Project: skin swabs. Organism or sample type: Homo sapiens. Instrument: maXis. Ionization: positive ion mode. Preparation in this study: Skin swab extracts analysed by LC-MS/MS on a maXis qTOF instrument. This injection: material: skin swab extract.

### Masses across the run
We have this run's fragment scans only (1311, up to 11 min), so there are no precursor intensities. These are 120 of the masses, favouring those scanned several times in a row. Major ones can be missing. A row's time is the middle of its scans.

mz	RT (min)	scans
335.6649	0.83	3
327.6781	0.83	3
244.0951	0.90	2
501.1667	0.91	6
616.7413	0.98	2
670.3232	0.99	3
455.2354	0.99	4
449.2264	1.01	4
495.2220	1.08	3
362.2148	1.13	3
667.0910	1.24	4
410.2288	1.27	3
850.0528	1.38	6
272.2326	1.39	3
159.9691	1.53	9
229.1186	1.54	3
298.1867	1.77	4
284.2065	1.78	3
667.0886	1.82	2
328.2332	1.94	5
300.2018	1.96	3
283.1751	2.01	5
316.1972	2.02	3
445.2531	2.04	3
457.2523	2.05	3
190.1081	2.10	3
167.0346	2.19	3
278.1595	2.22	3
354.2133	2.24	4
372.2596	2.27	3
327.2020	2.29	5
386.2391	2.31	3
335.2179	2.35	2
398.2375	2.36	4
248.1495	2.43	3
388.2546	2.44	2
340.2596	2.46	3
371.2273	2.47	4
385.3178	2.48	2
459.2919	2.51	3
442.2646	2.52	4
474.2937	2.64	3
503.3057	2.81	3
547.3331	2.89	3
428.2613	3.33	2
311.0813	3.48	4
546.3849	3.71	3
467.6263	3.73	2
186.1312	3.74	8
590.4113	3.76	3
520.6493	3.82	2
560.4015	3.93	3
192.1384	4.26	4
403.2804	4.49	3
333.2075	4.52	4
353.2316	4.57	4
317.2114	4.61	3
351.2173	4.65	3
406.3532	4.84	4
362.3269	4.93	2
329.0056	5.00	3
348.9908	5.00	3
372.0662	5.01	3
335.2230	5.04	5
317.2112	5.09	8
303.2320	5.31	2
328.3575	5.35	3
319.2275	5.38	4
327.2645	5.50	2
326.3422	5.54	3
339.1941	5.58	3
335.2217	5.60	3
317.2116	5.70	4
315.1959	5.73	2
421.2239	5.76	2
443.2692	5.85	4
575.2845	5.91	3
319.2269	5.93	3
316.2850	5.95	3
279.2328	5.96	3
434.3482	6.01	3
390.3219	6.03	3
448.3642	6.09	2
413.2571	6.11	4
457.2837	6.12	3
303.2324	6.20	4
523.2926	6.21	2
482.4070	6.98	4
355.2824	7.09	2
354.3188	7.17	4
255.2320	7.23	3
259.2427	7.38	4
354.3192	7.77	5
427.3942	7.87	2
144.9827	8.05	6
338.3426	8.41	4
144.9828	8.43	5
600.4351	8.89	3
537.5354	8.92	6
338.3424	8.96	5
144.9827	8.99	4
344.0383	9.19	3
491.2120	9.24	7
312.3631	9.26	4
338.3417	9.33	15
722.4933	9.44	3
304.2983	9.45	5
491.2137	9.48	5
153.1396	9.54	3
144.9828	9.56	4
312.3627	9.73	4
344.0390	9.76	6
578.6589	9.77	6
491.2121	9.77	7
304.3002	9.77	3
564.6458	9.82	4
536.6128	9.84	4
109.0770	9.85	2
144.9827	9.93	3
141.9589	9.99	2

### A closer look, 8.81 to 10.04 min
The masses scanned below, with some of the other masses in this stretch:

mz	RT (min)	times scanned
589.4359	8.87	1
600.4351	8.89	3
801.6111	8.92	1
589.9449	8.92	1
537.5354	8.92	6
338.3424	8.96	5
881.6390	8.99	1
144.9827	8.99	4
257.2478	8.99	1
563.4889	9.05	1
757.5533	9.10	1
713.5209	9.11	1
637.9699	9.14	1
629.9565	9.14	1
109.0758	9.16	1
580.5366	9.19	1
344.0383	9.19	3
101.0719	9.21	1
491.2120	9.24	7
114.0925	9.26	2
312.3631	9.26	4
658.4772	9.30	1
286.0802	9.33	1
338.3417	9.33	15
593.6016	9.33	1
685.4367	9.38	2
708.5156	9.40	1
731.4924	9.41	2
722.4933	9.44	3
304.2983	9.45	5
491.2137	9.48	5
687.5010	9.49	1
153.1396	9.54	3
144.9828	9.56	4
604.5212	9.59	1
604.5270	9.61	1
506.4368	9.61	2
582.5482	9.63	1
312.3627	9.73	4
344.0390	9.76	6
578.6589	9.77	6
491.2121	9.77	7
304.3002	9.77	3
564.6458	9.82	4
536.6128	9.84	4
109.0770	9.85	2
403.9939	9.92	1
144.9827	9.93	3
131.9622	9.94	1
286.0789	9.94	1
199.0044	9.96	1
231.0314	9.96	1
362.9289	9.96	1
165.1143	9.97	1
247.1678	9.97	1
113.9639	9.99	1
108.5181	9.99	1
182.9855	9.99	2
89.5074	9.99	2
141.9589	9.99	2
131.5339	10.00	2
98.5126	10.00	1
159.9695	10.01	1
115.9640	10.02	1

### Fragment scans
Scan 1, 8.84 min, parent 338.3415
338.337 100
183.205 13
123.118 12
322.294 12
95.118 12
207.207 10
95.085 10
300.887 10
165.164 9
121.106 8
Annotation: Best ion formula, uncertain: C22H44NO+. This scan alone may not settle the call.

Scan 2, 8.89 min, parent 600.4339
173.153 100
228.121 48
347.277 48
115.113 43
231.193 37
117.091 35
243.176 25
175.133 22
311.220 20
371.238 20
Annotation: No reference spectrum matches. Tentative formulas, best first: C33H63NO6P+, score 0.09.

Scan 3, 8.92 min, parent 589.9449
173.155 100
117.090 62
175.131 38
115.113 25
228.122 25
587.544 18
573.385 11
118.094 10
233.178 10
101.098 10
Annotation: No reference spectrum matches. No formula scored well.

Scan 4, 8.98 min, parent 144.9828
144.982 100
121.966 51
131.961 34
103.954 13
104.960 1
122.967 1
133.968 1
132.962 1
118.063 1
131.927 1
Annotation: Best ion formula, uncertain: C5H2N2NaS+. This scan alone may not settle the call.

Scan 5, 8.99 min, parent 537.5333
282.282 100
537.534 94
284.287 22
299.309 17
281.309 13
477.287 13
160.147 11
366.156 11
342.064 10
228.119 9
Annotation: Best ion formula, uncertain: C34H69N2O2+. This scan alone may not settle the call.
Ranked candidates for C34H68N2O2 [M+H]+:
  N-[2-(hexadecanoylamino)ethyl]hexadecanamide, CCCCCCCCCCCCCCCC(=O)NCCNC(=O)CCCCCCCCCCCCCCC (0.24)
  none of these (0.76)
Peak assignments:
  537.534 precursor
  282.282 C18H36NO+

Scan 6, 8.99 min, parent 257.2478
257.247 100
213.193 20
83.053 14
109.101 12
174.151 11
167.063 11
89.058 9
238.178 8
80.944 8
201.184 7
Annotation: Best ion formula, uncertain: C16H33O2+.

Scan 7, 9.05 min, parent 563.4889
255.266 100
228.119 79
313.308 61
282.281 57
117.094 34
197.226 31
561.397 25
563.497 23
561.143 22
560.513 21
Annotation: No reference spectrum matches. No formula scored well.

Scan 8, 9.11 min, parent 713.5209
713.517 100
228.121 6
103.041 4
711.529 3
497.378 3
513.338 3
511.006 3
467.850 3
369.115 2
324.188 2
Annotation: Best ion formula, uncertain: C38H74NaO10+. Another ion of the same compound would help confirm this.

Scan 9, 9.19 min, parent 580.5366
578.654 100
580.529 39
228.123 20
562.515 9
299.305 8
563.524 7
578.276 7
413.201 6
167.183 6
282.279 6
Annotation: Best ion formula, uncertain: C36H70NO4+. This scan alone may not settle the call.

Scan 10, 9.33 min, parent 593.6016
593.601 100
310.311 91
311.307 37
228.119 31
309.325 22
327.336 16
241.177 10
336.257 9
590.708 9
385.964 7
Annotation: Best ion formula, uncertain: C38H77N2O2+.
Ranked candidates for C38H76N2O2 [M+H]+:
  CCCCCCCCCCCCCCCCCC(=O)NCCNC(=O)CCCCCCCCCCCCCCCCC (0.44)
  none of these (0.56)
Peak assignments:
  593.601 precursor
  327.336 C20H43N2O+
  311.307 C19H39N2O+
  310.311 C20H40NO+
  309.325 C20H41N2+

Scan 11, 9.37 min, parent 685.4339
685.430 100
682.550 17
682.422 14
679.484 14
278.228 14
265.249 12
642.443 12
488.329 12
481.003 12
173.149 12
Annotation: The ion is C42H63NaO4P+. Another ion of the same compound would help confirm this.

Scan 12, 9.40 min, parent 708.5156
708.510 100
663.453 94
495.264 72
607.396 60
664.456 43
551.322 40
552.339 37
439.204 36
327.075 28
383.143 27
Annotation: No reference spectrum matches. Tentative formulas, best first: C37H75NO9P+, score 0.27. Neutral losses: C2H7N to 663.453.

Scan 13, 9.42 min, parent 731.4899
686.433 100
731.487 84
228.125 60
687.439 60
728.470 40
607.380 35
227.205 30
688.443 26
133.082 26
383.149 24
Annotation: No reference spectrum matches. No formula scored well. Neutral losses: C2H7N to 686.433.

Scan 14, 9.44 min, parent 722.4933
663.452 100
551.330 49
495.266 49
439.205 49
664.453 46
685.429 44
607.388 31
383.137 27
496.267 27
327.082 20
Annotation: Best ion formula, uncertain: C44H69NO5P+.
Peak assignments:
  663.452 C42H64O4P+
  607.388 C38H56O4P+
  551.330 C34H48O4P+
  495.266 C30H40O4P+
  439.205 C26H32O4P+
  383.137 C22H24O4P+

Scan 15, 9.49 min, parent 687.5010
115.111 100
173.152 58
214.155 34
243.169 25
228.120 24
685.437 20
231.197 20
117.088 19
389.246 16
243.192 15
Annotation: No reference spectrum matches. No formula scored well.

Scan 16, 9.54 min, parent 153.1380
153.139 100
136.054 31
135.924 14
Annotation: Best ion formula, uncertain: C9H17N2+. This scan alone may not settle the call.

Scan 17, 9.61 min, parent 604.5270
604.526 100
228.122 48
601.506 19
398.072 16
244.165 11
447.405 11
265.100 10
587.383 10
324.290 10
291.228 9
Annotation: The ion is C36H71NNaO4+. Another ion of the same compound would help confirm this.

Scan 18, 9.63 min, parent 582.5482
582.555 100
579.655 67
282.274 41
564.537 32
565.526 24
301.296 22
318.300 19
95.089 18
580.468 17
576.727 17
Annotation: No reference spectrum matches. No formula scored well. Neutral losses: NH3 to 565.526, H2O to 564.537.

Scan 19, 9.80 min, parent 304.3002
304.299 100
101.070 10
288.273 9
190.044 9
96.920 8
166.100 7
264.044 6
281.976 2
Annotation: Best ion formula, uncertain: C21H38N+. This scan alone may not settle the call.

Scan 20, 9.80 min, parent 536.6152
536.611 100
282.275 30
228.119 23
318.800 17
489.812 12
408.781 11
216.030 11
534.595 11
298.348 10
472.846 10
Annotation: Best ion formula, uncertain: C37H78N+. This scan alone may not settle the call.

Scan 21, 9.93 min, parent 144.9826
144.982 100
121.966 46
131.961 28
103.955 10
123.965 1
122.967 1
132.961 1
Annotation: Best ion formula, uncertain: C5H2N2NaS+. This scan alone may not settle the call.

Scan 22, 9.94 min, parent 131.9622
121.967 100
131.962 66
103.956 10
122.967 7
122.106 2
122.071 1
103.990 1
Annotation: Reads as inorganic or metal-containing ion.

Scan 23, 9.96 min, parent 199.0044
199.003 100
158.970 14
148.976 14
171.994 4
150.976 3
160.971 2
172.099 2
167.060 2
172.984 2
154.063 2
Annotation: Reads as inorganic or metal-containing ion. This scan alone may not settle the call.

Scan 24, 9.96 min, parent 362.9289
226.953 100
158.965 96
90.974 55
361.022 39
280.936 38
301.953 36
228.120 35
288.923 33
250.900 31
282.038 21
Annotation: Reads as salt cluster ion. This scan alone may not settle the call.

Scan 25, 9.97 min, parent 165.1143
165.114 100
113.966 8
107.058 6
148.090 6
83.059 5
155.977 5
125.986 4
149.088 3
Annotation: Best ion formula, uncertain: C8H13N4+. This scan alone may not settle the call.

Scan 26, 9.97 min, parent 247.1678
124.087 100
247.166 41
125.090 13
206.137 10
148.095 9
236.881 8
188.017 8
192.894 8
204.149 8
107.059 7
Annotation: The ion is C12H19N6+. This scan alone may not settle the call.
Peak assignments:
  247.166 precursor
  124.087 C6H10N3+
  107.059 C6H7N2+

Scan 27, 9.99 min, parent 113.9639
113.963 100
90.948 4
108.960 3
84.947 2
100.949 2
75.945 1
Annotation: Reads as inorganic or metal-containing ion. This scan alone may not settle the call.

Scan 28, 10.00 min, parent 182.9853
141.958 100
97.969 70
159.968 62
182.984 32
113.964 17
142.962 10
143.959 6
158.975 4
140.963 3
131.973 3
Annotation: Reads as inorganic or metal-containing ion.

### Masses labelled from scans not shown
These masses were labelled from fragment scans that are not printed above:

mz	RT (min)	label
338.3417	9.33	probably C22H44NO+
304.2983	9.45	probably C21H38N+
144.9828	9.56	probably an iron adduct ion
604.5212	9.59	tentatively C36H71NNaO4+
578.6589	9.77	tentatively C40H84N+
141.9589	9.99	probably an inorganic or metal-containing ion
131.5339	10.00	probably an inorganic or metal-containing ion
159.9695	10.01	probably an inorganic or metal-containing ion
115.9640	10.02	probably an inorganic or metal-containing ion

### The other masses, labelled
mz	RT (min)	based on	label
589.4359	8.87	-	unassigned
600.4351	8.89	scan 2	unassigned
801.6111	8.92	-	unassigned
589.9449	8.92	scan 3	unassigned
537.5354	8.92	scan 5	tentatively C34H69N2O2+
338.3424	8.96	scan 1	tentatively C22H44NO+
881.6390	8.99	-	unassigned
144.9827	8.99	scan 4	tentatively C5H2N2NaS+
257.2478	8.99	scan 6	tentatively C16H33O2+
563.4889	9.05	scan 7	unassigned
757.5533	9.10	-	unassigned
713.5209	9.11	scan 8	tentatively C38H74NaO10+
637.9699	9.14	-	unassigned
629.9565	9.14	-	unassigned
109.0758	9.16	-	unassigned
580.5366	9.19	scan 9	tentatively C36H70NO4+
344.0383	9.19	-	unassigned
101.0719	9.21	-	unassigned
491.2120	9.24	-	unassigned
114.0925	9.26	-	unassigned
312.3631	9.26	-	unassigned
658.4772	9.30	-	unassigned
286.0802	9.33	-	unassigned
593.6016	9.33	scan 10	tentatively C38H77N2O2+
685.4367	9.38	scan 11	probably C42H63NaO4P+
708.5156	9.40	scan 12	unassigned
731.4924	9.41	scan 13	unassigned
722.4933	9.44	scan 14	tentatively C44H69NO5P+
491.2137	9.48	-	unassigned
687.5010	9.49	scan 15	unassigned
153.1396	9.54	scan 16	tentatively C9H17N2+
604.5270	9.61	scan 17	probably C36H71NNaO4+
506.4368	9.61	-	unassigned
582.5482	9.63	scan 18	unassigned
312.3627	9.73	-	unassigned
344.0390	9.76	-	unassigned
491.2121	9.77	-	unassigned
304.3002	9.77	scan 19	tentatively C21H38N+
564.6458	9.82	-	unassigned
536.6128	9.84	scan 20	tentatively C37H78N+
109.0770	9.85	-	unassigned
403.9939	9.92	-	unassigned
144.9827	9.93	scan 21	tentatively C5H2N2NaS+
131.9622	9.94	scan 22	probably an inorganic or metal-containing ion
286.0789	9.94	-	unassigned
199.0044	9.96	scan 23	probably an inorganic or metal-containing ion
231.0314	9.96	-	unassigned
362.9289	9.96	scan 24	probably a salt cluster ion
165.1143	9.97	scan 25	tentatively C8H13N4+
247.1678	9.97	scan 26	probably C12H19N6+
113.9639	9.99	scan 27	probably an inorganic or metal-containing ion
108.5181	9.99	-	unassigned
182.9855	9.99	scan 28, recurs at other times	probably an inorganic or metal-containing ion (perhaps background, or a peak's tail)
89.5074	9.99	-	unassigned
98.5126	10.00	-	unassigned